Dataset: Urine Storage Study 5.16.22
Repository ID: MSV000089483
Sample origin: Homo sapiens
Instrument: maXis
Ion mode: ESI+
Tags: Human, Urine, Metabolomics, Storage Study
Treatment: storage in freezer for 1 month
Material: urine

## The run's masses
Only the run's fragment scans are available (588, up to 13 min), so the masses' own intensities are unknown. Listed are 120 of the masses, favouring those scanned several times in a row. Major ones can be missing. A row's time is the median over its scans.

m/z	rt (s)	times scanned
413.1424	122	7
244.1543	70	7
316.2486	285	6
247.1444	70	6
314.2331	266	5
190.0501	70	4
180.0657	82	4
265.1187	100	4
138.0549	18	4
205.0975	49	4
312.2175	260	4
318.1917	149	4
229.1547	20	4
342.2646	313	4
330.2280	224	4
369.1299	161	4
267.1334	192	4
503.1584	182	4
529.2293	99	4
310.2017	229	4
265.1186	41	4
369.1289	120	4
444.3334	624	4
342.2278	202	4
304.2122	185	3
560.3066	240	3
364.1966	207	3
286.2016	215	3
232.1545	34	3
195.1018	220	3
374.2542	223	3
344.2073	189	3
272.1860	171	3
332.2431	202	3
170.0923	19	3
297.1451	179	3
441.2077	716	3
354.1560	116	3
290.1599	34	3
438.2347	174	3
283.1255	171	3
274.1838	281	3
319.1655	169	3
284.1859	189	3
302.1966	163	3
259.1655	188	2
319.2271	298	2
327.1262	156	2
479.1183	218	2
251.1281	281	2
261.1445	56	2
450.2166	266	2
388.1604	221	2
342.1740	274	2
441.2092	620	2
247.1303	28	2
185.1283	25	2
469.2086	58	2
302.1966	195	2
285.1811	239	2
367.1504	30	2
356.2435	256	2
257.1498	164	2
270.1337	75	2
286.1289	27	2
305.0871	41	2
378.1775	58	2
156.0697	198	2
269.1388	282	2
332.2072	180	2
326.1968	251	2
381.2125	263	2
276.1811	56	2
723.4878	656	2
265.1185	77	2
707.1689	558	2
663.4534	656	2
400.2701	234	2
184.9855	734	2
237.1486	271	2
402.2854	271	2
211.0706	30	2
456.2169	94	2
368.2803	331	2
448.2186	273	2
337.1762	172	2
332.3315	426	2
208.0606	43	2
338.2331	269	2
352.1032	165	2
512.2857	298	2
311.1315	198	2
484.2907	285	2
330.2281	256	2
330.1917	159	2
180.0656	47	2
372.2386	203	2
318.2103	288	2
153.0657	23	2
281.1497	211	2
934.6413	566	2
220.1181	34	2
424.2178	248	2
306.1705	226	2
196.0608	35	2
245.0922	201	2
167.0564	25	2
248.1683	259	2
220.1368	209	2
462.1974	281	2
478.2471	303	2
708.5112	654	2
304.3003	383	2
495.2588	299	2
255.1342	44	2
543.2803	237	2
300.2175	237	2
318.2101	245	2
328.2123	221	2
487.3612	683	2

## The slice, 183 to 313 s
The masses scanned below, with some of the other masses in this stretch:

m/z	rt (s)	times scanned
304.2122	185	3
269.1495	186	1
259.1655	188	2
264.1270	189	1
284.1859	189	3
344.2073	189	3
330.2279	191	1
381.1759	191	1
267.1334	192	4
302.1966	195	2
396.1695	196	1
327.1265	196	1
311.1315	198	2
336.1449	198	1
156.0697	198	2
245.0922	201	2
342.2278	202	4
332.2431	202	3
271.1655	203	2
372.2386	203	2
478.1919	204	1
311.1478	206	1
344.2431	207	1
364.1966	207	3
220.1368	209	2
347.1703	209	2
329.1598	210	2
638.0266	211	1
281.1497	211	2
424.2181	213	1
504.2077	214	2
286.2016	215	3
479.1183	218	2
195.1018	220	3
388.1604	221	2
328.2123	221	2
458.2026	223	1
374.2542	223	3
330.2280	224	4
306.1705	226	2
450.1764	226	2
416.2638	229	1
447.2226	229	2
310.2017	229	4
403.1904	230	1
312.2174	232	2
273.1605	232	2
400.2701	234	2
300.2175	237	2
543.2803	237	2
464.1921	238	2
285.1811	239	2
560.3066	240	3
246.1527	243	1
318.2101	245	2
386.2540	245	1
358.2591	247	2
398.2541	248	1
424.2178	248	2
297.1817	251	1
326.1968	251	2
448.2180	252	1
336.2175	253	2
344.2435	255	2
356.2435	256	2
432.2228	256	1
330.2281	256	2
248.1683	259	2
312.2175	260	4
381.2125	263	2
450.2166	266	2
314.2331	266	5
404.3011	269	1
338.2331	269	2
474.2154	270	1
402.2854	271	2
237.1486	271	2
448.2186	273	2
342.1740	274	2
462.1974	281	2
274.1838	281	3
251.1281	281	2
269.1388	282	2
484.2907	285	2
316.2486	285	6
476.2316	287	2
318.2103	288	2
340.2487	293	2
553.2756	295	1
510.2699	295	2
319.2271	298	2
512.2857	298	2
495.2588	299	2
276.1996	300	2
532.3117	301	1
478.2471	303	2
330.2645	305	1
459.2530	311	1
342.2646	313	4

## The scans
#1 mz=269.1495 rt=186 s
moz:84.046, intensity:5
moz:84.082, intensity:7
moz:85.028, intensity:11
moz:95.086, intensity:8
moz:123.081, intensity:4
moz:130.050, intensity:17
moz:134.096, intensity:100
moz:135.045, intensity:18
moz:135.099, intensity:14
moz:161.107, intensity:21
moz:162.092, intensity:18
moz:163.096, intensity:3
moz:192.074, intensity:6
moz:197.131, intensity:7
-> Ion C13H21N2O4+, likely [M+H]+ of C13H20N2O4; structure open.
Peaks: m/z 162.092 C10H12NO+; m/z 161.107 C10H13N2+; m/z 135.045 C8H7O2+; m/z 134.096 C9H12N+; m/z 130.050 C5H8NO3+; m/z 95.086 C7H11+; m/z 85.028 C4H5O2+; m/z 84.082 C5H10N+

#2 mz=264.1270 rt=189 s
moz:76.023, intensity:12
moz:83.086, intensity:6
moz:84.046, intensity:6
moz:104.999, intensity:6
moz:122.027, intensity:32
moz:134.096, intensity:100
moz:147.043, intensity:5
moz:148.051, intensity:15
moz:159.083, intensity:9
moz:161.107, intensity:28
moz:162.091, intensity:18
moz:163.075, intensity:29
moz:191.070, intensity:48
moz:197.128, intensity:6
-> Low-mass fragments fit 161.107 C10H13N2+, 134.096 C9H12N+. Formula: undetermined. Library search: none.

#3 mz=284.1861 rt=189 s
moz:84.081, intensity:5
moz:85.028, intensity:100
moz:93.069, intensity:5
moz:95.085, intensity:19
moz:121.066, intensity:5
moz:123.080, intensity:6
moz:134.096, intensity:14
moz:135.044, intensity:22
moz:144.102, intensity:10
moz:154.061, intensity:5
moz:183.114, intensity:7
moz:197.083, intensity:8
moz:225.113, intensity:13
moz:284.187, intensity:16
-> Lipid: CAR 8:2 (C15H25NO4, [M+H]+).
Peaks: m/z 284.187 precursor; m/z 144.102 C7H14NO2+; m/z 135.044 C8H7O2+; m/z 134.096 C9H12N+; m/z 123.080 C8H11O+; m/z 121.066 C8H9O+; m/z 95.085 C7H11+; m/z 93.069 C7H9+; m/z 85.028 C4H5O2+; m/z 84.081 C5H10N+

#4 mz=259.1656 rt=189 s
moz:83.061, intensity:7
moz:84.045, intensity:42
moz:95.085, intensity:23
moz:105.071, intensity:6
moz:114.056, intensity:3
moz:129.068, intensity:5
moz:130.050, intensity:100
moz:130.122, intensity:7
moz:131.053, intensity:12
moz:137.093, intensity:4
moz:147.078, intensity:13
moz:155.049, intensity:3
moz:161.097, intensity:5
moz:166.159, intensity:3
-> [M+H]+ of C12H22N2O4; a weak lead is 4-methylhexanoylglutamine, CCC(C)CCC(=O)NC(CCC(N)=O)C(=O)O or something close to it. Likely class: Carboxylic acids and derivatives.
Peaks: m/z 130.122 C7H16NO+; m/z 130.050 C5H8NO3+; m/z 95.085 C7H11+; m/z 84.045 C4H6NO+; m/z 83.061 C4H7N2+

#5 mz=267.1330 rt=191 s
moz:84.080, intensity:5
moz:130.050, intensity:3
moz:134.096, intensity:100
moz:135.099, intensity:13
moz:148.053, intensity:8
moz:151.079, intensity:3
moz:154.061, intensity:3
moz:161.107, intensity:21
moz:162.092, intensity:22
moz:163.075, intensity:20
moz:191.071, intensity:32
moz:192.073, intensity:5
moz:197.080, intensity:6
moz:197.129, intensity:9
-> Low-mass fragments fit 161.107 C10H13N2+, 134.096 C9H12N+. Formula: undetermined. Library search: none.

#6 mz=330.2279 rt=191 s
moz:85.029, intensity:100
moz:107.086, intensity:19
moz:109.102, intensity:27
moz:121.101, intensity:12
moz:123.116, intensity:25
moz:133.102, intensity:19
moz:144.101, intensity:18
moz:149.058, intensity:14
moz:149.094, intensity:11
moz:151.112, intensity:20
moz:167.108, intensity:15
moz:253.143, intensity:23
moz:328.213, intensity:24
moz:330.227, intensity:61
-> [M+H]+ of CAR 10:1;O, C17H31NO5 (rule-based lipid annotation).
Peaks: m/z 330.227 precursor; m/z 253.143 C14H21O4+; m/z 151.112 C10H15O+; m/z 144.101 C7H14NO2+; m/z 133.102 C10H13+; m/z 123.116 C9H15+; m/z 121.101 C9H13+; m/z 109.102 C8H13+; m/z 107.086 C8H11+; m/z 85.029 C4H5O2+

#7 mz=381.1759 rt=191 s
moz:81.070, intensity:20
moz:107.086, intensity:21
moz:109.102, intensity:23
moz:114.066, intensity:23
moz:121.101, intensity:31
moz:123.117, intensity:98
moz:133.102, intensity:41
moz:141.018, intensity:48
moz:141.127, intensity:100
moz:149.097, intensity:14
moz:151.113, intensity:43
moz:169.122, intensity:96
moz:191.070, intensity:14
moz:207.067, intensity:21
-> Tentative composition C16H29O10+. This ion alone may not settle the call.
Peaks: m/z 191.070 C11H11O3+; m/z 169.122 C10H17O2+; m/z 151.113 C10H15O+; m/z 141.127 C9H17O+; m/z 141.018 C6H5O4+; m/z 133.102 C10H13+; m/z 123.117 C9H15+; m/z 121.101 C9H13+; m/z 109.102 C8H13+; m/z 107.086 C8H11+; m/z 81.070 C6H9+

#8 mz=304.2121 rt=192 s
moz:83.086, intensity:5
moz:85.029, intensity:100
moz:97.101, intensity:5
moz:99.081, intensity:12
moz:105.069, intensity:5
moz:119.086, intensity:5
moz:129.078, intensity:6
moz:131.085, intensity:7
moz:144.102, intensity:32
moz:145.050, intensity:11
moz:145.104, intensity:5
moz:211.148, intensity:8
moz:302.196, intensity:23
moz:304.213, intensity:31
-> [M+H]+ of CAR 8:0;O, C15H29NO5 (rule-based lipid annotation).
Peaks: m/z 304.213 precursor; m/z 145.050 C6H9O4+; m/z 144.102 C7H14NO2+; m/z 131.085 C10H11+; m/z 119.086 C9H11+; m/z 105.069 C8H9+; m/z 99.081 C6H11O+; m/z 97.101 C7H13+; m/z 85.029 C4H5O2+; m/z 83.086 C6H11+

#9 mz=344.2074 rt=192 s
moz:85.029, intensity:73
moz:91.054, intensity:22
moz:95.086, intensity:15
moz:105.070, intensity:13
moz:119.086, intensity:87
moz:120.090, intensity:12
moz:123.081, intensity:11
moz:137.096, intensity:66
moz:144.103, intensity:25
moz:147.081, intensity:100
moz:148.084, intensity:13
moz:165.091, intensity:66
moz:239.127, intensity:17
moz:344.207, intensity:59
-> Level 3: CAR 10:2;O2 | C17H29NO6 | [M+H]+.
Peaks: m/z 344.207 precursor; m/z 239.127 C13H19O4+; m/z 165.091 C10H13O2+; m/z 147.081 C10H11O+; m/z 144.103 C7H14NO2+; m/z 137.096 C9H13O+; m/z 123.081 C8H11O+; m/z 119.086 C9H11+; m/z 105.070 C8H9+; m/z 95.086 C7H11+; m/z 91.054 C7H7+; m/z 85.029 C4H5O2+

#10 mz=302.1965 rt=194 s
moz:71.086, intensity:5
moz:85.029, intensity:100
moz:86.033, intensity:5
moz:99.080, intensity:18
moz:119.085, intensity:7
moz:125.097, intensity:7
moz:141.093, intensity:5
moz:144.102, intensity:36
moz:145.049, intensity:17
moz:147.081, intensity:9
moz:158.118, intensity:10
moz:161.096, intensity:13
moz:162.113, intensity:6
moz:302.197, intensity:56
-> Fragments are those of a acylcarnitine. Mass fits CAR 8:1;O, C15H27NO5, as [M+H]+.
Peaks: m/z 302.197 precursor; m/z 162.113 C7H16NO3+; m/z 161.096 C11H13O+; m/z 158.118 C8H16NO2+; m/z 147.081 C10H11O+; m/z 145.049 C6H9O4+; m/z 144.102 C7H14NO2+; m/z 125.097 C8H13O+; m/z 119.085 C9H11+; m/z 99.080 C6H11O+; m/z 85.029 C4H5O2+; m/z 71.086 C5H11+

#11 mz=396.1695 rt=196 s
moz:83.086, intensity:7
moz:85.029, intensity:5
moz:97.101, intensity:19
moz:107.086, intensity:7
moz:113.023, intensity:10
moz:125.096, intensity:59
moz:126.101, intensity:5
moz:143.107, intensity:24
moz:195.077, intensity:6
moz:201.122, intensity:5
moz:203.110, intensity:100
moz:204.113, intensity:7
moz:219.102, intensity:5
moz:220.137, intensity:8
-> Tentative composition C16H30NO8S+.
Peaks: m/z 220.137 C10H22NO2S+; m/z 219.102 C13H15O3+; m/z 203.110 C10H19O2S+; m/z 143.107 C8H15O2+; m/z 125.096 C8H13O+; m/z 113.023 C5H5O3+; m/z 107.086 C8H11+; m/z 97.101 C7H13+; m/z 85.029 C4H5O2+; m/z 83.086 C6H11+

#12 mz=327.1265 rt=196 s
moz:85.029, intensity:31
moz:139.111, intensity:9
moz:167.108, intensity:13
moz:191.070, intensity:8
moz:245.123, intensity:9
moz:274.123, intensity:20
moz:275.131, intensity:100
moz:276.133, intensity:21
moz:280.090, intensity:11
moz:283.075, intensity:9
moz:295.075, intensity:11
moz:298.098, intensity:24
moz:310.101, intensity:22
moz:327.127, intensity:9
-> Ion C19H20ClN2O+, likely [M+H]+ of C19H19ClN2O; structure open.

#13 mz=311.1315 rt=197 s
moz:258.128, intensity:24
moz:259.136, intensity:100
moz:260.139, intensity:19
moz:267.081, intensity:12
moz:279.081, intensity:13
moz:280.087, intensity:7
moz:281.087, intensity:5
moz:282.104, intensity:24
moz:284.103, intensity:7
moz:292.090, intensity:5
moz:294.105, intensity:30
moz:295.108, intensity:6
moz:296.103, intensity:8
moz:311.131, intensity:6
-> Likely Desloratadine, Clc1ccc2c(c1)CCc1cccnc1C2=C1CCNCC1 (C19H19ClN2, [M+H]+). Likely class: Benzazepines.
Candidates for C19H19ClN2 [M+H]+, with the chance of each: Desloratadine, Clc1ccc2c(c1)CCc1cccnc1C2=C1CCNCC1 0.83; Clc1ccc2c(c1)CCc1ccncc1C2=C1CCNCC1 0.04; not listed 0.13
Peaks: m/z 311.131 precursor; m/z 294.105 C19H17ClN+ (loss of NH3); m/z 282.104 C18H17ClN+ (loss of CH3N); m/z 279.081 C18H14ClN+•; m/z 267.081 C17H14ClN+•; m/z 259.136 C19H17N+•

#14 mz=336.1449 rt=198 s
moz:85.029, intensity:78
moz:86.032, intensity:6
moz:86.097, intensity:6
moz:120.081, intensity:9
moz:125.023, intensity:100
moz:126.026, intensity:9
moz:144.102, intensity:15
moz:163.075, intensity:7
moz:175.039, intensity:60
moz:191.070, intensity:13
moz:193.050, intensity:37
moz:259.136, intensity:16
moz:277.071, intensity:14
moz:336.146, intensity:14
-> Ion C17H22NO6+, likely [M+H]+ of C17H21NO6; structure open.
Candidates for C17H21NO6 [M+H]+, with the chance of each: C[N+](C)(C)CC(CC(=O)[O-])OC(=O)c1ccc(Cc2ccco2)o1 (in silico) 0.17; C[N+](C)(C)CC(CC(=O)[O-])OC(=O)C=CC=CC(=O)c1ccco1 (in silico) 0.03; not listed 0.80
Peaks: m/z 336.146 precursor; m/z 277.071 C14H13O6+ (loss of C3H9N); m/z 193.050 C10H9O4+; m/z 191.070 C11H11O3+; m/z 175.039 C10H7O3+; m/z 163.075 C10H11O2+; m/z 144.102 C7H14NO2+; m/z 125.023 C6H5O3+; m/z 120.081 C8H10N+; m/z 86.097 C5H12N+; m/z 85.029 C4H5O2+

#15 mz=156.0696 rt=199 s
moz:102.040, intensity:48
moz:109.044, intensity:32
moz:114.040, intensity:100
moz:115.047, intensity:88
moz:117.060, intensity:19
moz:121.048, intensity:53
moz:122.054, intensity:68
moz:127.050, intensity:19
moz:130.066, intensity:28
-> Formula: undetermined. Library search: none.

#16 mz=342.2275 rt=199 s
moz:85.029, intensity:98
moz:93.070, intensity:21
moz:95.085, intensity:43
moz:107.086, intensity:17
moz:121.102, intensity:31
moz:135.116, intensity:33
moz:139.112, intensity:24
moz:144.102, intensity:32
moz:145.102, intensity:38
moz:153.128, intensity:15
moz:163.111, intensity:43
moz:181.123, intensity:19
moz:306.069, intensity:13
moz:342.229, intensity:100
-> Fragments are those of a acylcarnitine. Mass fits CAR 11:2;O, C18H31NO5, as [M+H]+.
Peaks: m/z 342.229 precursor; m/z 181.123 C11H17O2+; m/z 163.111 C11H15O+; m/z 153.128 C10H17O+; m/z 145.102 C11H13+; m/z 144.102 C7H14NO2+; m/z 139.112 C9H15O+; m/z 135.116 C10H15+; m/z 121.102 C9H13+; m/z 107.086 C8H11+; m/z 95.085 C7H11+; m/z 93.070 C7H9+; m/z 85.029 C4H5O2+

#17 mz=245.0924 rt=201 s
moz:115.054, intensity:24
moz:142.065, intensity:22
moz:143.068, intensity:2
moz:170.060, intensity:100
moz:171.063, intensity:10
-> Ion C13H13N2O3+, likely [M+H]+ of C13H12N2O3; structure open. Likely class: Carboxylic acids and derivatives.
Peaks: m/z 170.060 C11H8NO+ (loss of C2H5NO2); m/z 142.065 C10H8N+; m/z 115.054 C9H7+

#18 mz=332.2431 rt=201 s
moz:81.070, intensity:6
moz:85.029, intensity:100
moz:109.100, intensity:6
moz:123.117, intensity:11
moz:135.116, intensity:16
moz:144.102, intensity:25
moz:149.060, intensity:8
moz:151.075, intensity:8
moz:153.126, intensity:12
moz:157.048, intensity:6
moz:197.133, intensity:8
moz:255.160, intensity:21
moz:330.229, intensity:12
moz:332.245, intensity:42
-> Fragments are those of a acylcarnitine. Mass fits CAR 10:0;O, C17H33NO5, as [M+H]+.
Peaks: m/z 332.245 precursor; m/z 255.160 C14H23O4+; m/z 151.075 C9H11O2+; m/z 149.060 C9H9O2+; m/z 144.102 C7H14NO2+; m/z 123.117 C9H15+; m/z 85.029 C4H5O2+; m/z 81.070 C6H9+

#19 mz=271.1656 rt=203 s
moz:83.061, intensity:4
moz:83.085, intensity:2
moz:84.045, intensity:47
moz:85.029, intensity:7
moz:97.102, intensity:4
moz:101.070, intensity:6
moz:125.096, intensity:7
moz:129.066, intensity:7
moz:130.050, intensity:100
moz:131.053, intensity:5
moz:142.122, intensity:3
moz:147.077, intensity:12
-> Ion C13H23N2O4+, likely [M+H]+ of C13H22N2O4; structure open. Likely class: Carboxylic acids and derivatives.
Peaks: m/z 147.077 C5H11N2O3+; m/z 130.050 C5H8NO3+; m/z 129.066 C5H9N2O2+; m/z 125.096 C8H13O+; m/z 101.070 C4H9N2O+; m/z 85.029 C4H5O2+; m/z 84.045 C4H6NO+; m/z 83.061 C4H7N2+

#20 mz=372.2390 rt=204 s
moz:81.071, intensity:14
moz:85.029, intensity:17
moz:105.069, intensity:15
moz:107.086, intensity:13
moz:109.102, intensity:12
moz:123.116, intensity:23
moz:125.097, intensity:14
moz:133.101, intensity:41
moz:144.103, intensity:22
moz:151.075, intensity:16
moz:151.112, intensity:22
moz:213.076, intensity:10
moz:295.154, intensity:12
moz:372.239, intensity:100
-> CAR 12:2;O2, C19H33NO6, [M+H]+; acylcarnitine by its class-specific fragments. Only the carbons, unsaturation and extra oxygens of the chain are known.
Peaks: m/z 372.239 precursor; m/z 295.154 C16H23O5+; m/z 213.076 C10H13O5+; m/z 151.112 C10H15O+; m/z 151.075 C9H11O2+; m/z 133.101 C10H13+; m/z 125.097 C8H13O+; m/z 123.116 C9H15+; m/z 109.102 C8H13+; m/z 107.086 C8H11+; m/z 105.069 C8H9+; m/z 85.029 C4H5O2+; m/z 81.071 C6H9+

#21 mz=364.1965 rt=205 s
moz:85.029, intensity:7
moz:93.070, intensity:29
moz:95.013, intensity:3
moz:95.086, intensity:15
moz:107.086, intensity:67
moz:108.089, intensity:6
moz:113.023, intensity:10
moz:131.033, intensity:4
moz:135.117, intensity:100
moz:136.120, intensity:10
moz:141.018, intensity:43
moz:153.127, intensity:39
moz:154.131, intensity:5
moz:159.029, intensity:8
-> Ion C16H30NO8+, likely [M+NH4]+ of C16H26O8; structure open.
Peaks: m/z 159.029 C6H7O5+; m/z 153.127 C10H17O+; m/z 141.018 C6H5O4+; m/z 135.117 C10H15+; m/z 113.023 C5H5O3+; m/z 107.086 C8H11+; m/z 95.086 C7H11+; m/z 93.070 C7H9+; m/z 85.029 C4H5O2+

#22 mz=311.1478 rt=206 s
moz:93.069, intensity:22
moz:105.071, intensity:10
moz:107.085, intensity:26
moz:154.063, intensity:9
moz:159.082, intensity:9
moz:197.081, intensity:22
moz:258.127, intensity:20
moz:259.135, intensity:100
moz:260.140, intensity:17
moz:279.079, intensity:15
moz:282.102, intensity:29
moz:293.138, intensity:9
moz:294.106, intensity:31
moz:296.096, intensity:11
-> Low-mass fragments fit 107.085 C8H11+, 93.069 C7H9+. Formula: undetermined. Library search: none.

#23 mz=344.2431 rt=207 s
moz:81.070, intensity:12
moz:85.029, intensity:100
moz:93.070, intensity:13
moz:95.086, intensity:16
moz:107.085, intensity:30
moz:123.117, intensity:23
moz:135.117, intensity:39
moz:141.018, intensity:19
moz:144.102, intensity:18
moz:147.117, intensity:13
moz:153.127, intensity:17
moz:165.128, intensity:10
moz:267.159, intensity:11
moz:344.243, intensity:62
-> Level 3: CAR 11:1;O | C18H33NO5 | [M+H]+. Only the carbons, unsaturation and extra oxygens of the chain are known.
Peaks: m/z 344.243 precursor; m/z 267.159 C15H23O4+; m/z 165.128 C11H17O+; m/z 153.127 C10H17O+; m/z 147.117 C11H15+; m/z 144.102 C7H14NO2+; m/z 141.018 C6H5O4+; m/z 135.117 C10H15+; m/z 123.117 C9H15+; m/z 107.085 C8H11+; m/z 95.086 C7H11+; m/z 93.070 C7H9+; m/z 85.029 C4H5O2+; m/z 81.070 C6H9+

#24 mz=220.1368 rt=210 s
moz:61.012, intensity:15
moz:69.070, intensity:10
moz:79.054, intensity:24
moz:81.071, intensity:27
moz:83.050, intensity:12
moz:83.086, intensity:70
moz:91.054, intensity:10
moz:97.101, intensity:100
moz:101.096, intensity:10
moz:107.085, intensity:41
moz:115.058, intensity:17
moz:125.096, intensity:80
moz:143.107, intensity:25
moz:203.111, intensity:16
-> Tentative composition C10H22NO2S+. This spectrum alone may not be enough to confirm it.
Peaks: m/z 143.107 C8H15O2+ (loss of C2H7NS); m/z 125.096 C8H13O+; m/z 115.058 C6H11S+; m/z 107.085 C8H11+; m/z 101.096 C6H13O+; m/z 97.101 C7H13+; m/z 91.054 C7H7+; m/z 83.086 C6H11+; m/z 83.050 C5H7O+; m/z 81.071 C6H9+; m/z 79.054 C6H7+; m/z 69.070 C5H9+

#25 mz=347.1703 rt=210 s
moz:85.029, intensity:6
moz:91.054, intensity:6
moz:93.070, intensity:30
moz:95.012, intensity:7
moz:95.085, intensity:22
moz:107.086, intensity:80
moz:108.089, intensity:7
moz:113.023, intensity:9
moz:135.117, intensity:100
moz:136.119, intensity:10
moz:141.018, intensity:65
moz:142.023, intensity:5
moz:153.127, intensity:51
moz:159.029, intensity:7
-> Appears at about the same time as scan 21, and together they fit one molecule, C16H26O8, as [M+NH4]+ there and [M+H]+ here. So this ion is probably C16H27O8+.
Peaks: m/z 159.029 C6H7O5+; m/z 153.127 C10H17O+; m/z 141.018 C6H5O4+; m/z 135.117 C10H15+; m/z 113.023 C5H5O3+; m/z 107.086 C8H11+; m/z 95.085 C7H11+; m/z 95.012 C5H3O2+; m/z 93.070 C7H9+; m/z 91.054 C7H7+; m/z 85.029 C4H5O2+

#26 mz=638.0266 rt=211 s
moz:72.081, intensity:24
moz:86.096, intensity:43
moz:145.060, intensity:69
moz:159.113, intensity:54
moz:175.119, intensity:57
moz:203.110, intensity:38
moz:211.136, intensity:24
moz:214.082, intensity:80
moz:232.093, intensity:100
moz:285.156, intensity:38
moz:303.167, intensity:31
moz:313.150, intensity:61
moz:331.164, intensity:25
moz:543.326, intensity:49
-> Low-mass fragments fit 159.113 C7H15N2O2+, 86.096 C5H12N+, 72.081 C4H10N+. Formula: undetermined. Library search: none.

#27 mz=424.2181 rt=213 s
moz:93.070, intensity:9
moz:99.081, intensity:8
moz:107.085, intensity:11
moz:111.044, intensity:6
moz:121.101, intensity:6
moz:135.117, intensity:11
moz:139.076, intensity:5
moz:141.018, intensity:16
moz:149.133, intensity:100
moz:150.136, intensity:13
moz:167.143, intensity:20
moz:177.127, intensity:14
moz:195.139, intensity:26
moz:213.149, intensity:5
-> Ion C18H34NO10+, likely [M+NH4]+ of C18H30O10; structure open.
Peaks: m/z 213.149 C12H21O3+; m/z 195.139 C12H19O2+; m/z 177.127 C12H17O+; m/z 167.143 C11H19O+; m/z 149.133 C11H17+; m/z 141.018 C6H5O4+; m/z 139.076 C8H11O2+; m/z 135.117 C10H15+; m/z 121.101 C9H13+; m/z 111.044 C6H7O2+; m/z 107.085 C8H11+; m/z 99.081 C6H11O+; m/z 93.070 C7H9+

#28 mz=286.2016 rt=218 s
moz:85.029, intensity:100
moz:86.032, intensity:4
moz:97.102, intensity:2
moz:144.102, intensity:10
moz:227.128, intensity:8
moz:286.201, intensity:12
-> CAR 8:1, C15H27NO4, [M+H]+; acylcarnitine by its class-specific fragments.
Peaks: m/z 286.201 precursor; m/z 227.128 C12H19O4+ (loss of C3H9N); m/z 144.102 C7H14NO2+; m/z 85.029 C4H5O2+

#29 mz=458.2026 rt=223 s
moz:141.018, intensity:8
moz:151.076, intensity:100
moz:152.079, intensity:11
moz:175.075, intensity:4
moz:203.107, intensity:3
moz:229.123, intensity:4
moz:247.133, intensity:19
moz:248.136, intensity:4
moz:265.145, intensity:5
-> Ion C21H32NO10+, likely [M+NH4]+ of C21H28O10; structure open. Likely class: Organooxygen compounds.
Candidates for C21H28O10 [M+NH4]+, with the chance of each: gamma-CEHC glucuronide, Cc1c(OC2OC(C(=O)O)C(O)C(O)C2O)cc2c(c1C)OC(C)(CCC(=O)O)CC2 0.45; not listed 0.55
Peaks: m/z 247.133 C15H19O3+; m/z 151.076 C9H11O2+; m/z 141.018 C6H5O4+

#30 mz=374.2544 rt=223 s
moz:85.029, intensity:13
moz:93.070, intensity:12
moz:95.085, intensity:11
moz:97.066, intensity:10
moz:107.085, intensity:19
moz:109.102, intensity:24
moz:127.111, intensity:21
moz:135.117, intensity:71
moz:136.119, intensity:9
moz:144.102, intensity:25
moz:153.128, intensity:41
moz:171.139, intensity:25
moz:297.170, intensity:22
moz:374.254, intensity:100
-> Ion C19H36NO6+, likely [M+H]+ of C19H35NO6; structure open.
Candidates for C19H35NO6 [M+H]+, with the chance of each: CCCCCC(O)C1CCC(CC(=O)OC(CC(=O)[O-])C[N+](C)(C)C)O1 (in silico) 0.12; not listed 0.88
Peaks: m/z 374.254 precursor; m/z 297.170 C16H25O5+; m/z 171.139 C10H19O2+; m/z 153.128 C10H17O+; m/z 144.102 C7H14NO2+; m/z 135.117 C10H15+; m/z 127.111 C8H15O+; m/z 109.102 C8H13+; m/z 107.085 C8H11+; m/z 97.066 C6H9O+; m/z 95.085 C7H11+; m/z 93.070 C7H9+; m/z 85.029 C4H5O2+

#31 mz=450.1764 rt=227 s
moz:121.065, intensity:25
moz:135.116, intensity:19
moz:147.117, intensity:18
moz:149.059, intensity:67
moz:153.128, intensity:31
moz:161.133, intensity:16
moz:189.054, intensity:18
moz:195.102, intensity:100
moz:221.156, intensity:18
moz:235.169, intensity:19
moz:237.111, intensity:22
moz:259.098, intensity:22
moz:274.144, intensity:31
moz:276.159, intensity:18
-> Ion C22H28NO9+, likely [M+H]+ of C22H27NO9; structure open. Likely class: Organooxygen compounds. This scan alone may not settle the call.
Candidates for C22H27NO9 [M+H]+, with the chance of each: O=C(O)C1OC(Oc2cc(C=CC=CC(=O)N3CCCCC3)ccc2O)C(O)C(O)C1O 0.16; O=C(O)C1OC(Oc2ccc(C=CC=CC(=O)N3CCCCC3)cc2O)C(O)C(O)C1O (in silico) 0.05; not listed 0.79
Peaks: m/z 276.159 C16H22NO3+; m/z 274.144 C16H20NO3+; m/z 237.111 C13H17O4+; m/z 235.169 C15H23O2+; m/z 195.102 C11H15O3+; m/z 189.054 C11H9O3+; m/z 161.133 C12H17+; m/z 153.128 C10H17O+; m/z 149.059 C9H9O2+; m/z 147.117 C11H15+; m/z 121.065 C8H9O+

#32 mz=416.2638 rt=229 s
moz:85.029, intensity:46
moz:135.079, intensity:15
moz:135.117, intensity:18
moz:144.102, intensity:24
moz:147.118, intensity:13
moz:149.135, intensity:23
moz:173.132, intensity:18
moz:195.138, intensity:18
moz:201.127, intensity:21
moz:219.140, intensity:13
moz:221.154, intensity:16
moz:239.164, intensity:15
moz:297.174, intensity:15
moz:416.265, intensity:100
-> Low-mass fragments fit 173.132 C13H17+, 144.102 C7H14NO2+, 135.117 C10H15+, 85.029 C4H5O2+. Formula: undetermined. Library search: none.

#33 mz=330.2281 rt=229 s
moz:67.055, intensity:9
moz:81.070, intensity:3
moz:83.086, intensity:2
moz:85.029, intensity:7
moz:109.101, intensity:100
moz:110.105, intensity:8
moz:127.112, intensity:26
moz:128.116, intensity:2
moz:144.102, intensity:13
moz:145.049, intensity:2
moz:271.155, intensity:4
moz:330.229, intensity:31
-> Ion C17H32NO5+, likely [M+H]+ of C17H31NO5; structure open.
Peaks: m/z 330.229 precursor; m/z 144.102 C7H14NO2+; m/z 127.112 C8H15O+; m/z 109.101 C8H13+; m/z 85.029 C4H5O2+; m/z 67.055 C5H7+

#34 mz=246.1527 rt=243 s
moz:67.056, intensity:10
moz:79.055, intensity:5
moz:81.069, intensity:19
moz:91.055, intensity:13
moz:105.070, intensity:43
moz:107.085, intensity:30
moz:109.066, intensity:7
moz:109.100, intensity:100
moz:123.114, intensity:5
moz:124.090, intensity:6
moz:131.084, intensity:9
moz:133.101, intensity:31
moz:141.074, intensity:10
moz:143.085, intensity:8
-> Tentative composition C12H24NO2S+. This spectrum alone may not be enough to confirm it.
Peaks: m/z 141.074 C8H13S+; m/z 133.101 C10H13+; m/z 109.100 C8H13+; m/z 107.085 C8H11+; m/z 105.070 C8H9+; m/z 91.055 C7H7+; m/z 81.069 C6H9+; m/z 79.055 C6H7+

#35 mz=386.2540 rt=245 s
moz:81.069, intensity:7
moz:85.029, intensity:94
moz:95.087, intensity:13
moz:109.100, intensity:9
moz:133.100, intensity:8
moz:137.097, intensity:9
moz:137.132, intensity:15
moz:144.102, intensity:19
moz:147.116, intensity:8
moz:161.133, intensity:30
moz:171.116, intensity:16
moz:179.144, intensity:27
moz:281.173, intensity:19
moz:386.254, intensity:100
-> Fragments are those of a acylcarnitine. Mass fits CAR 13:2;O2, C20H35NO6, as [M+H]+.
Peaks: m/z 386.254 precursor; m/z 179.144 C12H19O+; m/z 171.116 C13H15+; m/z 161.133 C12H17+; m/z 147.116 C11H15+; m/z 144.102 C7H14NO2+; m/z 137.132 C10H17+; m/z 137.097 C9H13O+; m/z 85.029 C4H5O2+

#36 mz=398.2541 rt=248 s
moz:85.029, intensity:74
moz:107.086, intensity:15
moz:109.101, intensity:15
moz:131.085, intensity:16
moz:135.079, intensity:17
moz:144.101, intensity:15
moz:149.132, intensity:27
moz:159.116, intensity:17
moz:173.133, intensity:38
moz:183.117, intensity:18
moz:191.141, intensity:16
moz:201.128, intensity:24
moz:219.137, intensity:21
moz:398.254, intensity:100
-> [M+H]+ of CAR 14:3;O2, C21H35NO6 (rule-based lipid annotation).
Peaks: m/z 398.254 precursor; m/z 201.128 C14H17O+; m/z 183.117 C14H15+; m/z 173.133 C13H17+; m/z 159.116 C12H15+; m/z 149.132 C11H17+; m/z 131.085 C10H11+; m/z 109.101 C8H13+; m/z 107.086 C8H11+; m/z 85.029 C4H5O2+

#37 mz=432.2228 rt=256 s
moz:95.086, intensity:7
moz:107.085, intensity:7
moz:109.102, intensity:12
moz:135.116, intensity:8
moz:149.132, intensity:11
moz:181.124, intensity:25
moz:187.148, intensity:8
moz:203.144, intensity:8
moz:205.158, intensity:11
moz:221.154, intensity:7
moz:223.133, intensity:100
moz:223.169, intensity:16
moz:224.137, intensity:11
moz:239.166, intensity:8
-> Tentative composition C20H34NO9+. This ion alone may not settle the call.
Peaks: m/z 223.169 C14H23O2+; m/z 223.133 C13H19O3+; m/z 221.154 C14H21O2+; m/z 205.158 C14H21O+; m/z 187.148 C14H19+; m/z 149.132 C11H17+; m/z 135.116 C10H15+; m/z 109.102 C8H13+; m/z 107.085 C8H11+; m/z 95.086 C7H11+

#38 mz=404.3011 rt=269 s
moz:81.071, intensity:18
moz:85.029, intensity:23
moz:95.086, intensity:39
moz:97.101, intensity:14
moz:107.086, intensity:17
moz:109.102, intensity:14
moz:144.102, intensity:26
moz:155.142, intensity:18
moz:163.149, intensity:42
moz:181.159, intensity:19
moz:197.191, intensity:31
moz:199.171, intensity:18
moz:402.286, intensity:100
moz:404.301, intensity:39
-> Tentative composition C21H42NO6+.
Peaks: m/z 404.301 precursor; m/z 197.191 C13H25O+; m/z 181.159 C12H21O+; m/z 163.149 C12H19+; m/z 155.142 C10H19O+; m/z 144.102 C7H14NO2+; m/z 109.102 C8H13+; m/z 107.086 C8H11+; m/z 97.101 C7H13+; m/z 95.086 C7H11+; m/z 85.029 C4H5O2+; m/z 81.071 C6H9+

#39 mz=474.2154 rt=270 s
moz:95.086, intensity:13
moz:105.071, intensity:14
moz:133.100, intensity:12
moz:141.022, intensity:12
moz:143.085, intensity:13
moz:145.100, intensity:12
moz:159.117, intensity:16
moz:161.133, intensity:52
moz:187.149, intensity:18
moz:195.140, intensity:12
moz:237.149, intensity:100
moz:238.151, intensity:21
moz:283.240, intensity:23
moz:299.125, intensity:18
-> Low-mass fragments fit 161.133 C12H17+, 159.117 C12H15+, 95.086 C7H11+. Formula: undetermined. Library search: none.

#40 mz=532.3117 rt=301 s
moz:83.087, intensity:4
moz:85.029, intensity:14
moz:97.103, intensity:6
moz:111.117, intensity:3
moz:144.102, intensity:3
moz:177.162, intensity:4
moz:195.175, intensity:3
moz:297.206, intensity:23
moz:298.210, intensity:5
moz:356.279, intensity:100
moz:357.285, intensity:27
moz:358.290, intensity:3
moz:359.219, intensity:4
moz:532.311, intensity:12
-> Tentative composition C26H46NO10+.
Peaks: m/z 532.311 precursor; m/z 356.279 C20H38NO4+; m/z 297.206 C17H29O4+; m/z 85.029 C4H5O2+

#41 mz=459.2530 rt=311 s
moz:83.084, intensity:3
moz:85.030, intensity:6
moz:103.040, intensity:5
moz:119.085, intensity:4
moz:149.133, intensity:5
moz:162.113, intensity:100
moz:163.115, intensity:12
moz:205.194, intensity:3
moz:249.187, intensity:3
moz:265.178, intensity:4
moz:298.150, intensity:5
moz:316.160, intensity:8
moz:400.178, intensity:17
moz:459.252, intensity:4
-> Losses from the precursor: C3H9N to 400.178. Low-mass fragments fit 162.113 C7H16NO3+. Formula: undetermined. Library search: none.

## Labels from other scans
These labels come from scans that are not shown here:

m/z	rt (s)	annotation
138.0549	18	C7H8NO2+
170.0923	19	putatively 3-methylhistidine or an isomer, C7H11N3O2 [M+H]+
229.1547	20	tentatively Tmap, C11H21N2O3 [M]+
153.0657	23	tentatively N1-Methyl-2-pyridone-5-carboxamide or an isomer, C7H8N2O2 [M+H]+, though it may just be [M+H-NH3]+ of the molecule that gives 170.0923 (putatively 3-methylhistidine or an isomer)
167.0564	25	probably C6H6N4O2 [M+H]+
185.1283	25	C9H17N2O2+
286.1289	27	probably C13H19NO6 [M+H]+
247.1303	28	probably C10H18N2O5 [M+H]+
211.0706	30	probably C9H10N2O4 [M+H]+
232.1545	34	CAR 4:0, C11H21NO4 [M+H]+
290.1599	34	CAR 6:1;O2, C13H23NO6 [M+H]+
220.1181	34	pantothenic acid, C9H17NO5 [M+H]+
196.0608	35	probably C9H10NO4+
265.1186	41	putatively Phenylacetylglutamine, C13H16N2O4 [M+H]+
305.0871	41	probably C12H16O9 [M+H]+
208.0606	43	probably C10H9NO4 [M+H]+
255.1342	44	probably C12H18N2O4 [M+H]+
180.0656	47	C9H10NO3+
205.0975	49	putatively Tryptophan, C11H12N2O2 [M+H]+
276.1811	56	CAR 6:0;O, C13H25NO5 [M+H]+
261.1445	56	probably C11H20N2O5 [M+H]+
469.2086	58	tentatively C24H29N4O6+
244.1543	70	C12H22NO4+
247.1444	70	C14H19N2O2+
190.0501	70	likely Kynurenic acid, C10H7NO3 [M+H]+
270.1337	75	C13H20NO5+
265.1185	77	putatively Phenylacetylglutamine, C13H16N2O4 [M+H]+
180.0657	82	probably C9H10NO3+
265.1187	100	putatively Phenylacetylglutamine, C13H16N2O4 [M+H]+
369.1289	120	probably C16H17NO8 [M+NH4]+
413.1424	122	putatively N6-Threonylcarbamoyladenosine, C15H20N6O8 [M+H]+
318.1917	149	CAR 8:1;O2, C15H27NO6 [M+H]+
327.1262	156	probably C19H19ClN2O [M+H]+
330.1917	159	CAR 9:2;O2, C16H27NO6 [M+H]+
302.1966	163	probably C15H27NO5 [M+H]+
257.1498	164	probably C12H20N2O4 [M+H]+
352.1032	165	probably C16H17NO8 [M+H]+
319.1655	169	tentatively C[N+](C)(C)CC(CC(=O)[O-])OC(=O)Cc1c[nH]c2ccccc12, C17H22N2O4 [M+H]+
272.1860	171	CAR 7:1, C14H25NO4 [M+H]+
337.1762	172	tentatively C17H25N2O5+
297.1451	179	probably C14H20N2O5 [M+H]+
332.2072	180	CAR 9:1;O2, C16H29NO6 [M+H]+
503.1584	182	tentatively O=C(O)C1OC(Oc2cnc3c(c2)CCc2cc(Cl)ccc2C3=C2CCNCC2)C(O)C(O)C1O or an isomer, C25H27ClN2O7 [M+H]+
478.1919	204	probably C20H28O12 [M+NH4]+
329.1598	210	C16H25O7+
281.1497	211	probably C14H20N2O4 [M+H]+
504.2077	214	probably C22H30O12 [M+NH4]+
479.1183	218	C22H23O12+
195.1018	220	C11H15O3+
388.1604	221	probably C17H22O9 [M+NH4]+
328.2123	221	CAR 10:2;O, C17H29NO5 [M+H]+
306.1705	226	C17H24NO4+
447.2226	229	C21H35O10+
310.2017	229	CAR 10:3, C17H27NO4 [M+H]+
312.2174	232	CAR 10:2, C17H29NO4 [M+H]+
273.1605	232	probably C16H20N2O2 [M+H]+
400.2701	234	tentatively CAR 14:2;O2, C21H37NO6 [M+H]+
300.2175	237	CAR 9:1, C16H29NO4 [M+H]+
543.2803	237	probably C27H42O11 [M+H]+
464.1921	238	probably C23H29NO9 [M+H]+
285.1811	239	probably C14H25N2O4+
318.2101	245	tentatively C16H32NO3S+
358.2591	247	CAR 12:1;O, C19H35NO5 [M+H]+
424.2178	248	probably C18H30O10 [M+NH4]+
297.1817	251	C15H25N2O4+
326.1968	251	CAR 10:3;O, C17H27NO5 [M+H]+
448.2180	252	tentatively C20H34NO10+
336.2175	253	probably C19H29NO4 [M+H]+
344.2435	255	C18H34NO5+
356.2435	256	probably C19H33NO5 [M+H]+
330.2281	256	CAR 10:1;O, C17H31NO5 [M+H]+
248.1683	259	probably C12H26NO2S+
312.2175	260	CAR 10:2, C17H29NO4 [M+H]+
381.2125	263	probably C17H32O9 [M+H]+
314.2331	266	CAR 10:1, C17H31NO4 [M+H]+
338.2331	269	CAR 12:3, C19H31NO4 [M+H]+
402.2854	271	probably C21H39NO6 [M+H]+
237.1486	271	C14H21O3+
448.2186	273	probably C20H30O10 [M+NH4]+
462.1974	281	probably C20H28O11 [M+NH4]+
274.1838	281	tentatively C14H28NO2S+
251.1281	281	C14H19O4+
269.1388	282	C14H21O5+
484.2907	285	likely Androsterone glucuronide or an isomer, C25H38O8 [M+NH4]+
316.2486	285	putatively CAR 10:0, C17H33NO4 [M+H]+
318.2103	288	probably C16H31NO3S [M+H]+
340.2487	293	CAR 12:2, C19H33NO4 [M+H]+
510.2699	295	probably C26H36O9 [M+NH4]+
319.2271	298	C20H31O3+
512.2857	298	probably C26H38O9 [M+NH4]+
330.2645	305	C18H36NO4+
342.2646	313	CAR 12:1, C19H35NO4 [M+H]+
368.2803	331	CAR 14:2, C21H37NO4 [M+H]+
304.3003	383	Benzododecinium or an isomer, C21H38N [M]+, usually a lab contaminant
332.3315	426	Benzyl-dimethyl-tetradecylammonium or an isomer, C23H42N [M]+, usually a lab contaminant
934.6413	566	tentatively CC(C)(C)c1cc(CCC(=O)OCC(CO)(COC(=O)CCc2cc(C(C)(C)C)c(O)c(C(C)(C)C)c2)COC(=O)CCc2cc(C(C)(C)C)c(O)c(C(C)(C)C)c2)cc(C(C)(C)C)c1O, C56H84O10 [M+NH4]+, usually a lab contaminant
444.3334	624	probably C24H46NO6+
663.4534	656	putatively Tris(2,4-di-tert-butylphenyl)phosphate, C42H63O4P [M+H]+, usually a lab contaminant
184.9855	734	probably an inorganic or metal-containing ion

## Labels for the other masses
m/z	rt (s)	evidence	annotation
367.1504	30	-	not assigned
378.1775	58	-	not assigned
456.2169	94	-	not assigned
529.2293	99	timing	probably [2M+H]+ of the molecule that gives 265.1187 (putatively Phenylacetylglutamine)
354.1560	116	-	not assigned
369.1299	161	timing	probably [M+NH4]+ of the molecule that gives 352.1032 (C16H17NO8)
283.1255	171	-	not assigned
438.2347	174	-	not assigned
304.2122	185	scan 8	CAR 8:0;O, C15H29NO5 [M+H]+
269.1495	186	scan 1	probably C13H20N2O4 [M+H]+
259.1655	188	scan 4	tentatively 4-methylhexanoylglutamine or an isomer, C12H22N2O4 [M+H]+
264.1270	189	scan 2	not assigned
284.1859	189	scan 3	CAR 8:2, C15H25NO4 [M+H]+
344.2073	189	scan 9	CAR 10:2;O2, C17H29NO6 [M+H]+
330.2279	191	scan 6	CAR 10:1;O, C17H31NO5 [M+H]+
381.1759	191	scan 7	tentatively C16H29O10+
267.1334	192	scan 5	not assigned
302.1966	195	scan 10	CAR 8:1;O, C15H27NO5 [M+H]+
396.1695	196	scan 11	tentatively C16H30NO8S+
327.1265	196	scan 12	probably C19H19ClN2O [M+H]+
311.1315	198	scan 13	likely Desloratadine, C19H19ClN2 [M+H]+
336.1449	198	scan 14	probably C17H21NO6 [M+H]+
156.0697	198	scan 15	not assigned
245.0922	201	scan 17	probably C13H12N2O3 [M+H]+
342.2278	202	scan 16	CAR 11:2;O, C18H31NO5 [M+H]+
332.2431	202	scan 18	CAR 10:0;O, C17H33NO5 [M+H]+
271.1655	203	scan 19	probably C13H22N2O4 [M+H]+
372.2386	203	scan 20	CAR 12:2;O2, C19H33NO6 [M+H]+
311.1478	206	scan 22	not assigned
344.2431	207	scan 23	CAR 11:1;O, C18H33NO5 [M+H]+
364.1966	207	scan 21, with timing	probably [M+NH4]+ of the molecule that gives 347.1703 (C16H26O8)
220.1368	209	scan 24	tentatively C10H22NO2S+
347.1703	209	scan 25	probably C16H26O8 [M+H]+
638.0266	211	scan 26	not assigned
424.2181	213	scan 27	probably C18H30O10 [M+NH4]+
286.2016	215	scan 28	CAR 8:1, C15H27NO4 [M+H]+
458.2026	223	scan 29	probably C21H28O10 [M+NH4]+
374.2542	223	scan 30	probably C19H35NO6 [M+H]+
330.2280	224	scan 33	probably C17H31NO5 [M+H]+
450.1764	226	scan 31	probably C22H27NO9 [M+H]+
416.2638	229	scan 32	not assigned
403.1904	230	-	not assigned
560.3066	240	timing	probably [M+NH4]+ of the molecule that gives 543.2803 (C27H42O11)
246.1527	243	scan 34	tentatively C12H24NO2S+
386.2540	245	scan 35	CAR 13:2;O2, C20H35NO6 [M+H]+
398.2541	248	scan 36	CAR 14:3;O2, C21H35NO6 [M+H]+
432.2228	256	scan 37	tentatively C20H34NO9+
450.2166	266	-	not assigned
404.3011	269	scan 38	tentatively C21H42NO6+
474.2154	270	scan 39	not assigned
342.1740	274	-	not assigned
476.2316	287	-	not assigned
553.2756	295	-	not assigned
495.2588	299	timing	probably [M+H]+ of the molecule that gives 512.2857 (C26H38O9)
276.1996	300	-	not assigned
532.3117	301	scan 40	tentatively C26H46NO10+
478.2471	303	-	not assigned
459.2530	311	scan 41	not assigned
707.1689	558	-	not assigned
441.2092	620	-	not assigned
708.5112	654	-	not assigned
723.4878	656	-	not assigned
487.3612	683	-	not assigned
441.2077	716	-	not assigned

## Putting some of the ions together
- At 100 s, 2 masses probably come from one molecule, putatively Phenylacetylglutamine (C13H16N2O4): 265.1187 [M+H]+ and 529.2293 [2M+H]+.
- At 165 s, 2 masses probably come from one molecule, C16H17NO8: 352.1032 [M+H]+ and 369.1299 [M+NH4]+.
- At 209 s, 2 masses probably come from one molecule, C16H26O8: 347.1703 [M+H]+ and 364.1966 [M+NH4]+.
- At 237 s, 2 masses probably come from one molecule, C27H42O11: 543.2803 [M+H]+ and 560.3066 [M+NH4]+.
- At 298 s, 2 masses probably come from one molecule, C26H38O9: 512.2857 [M+NH4]+ and 495.2588 [M+H]+.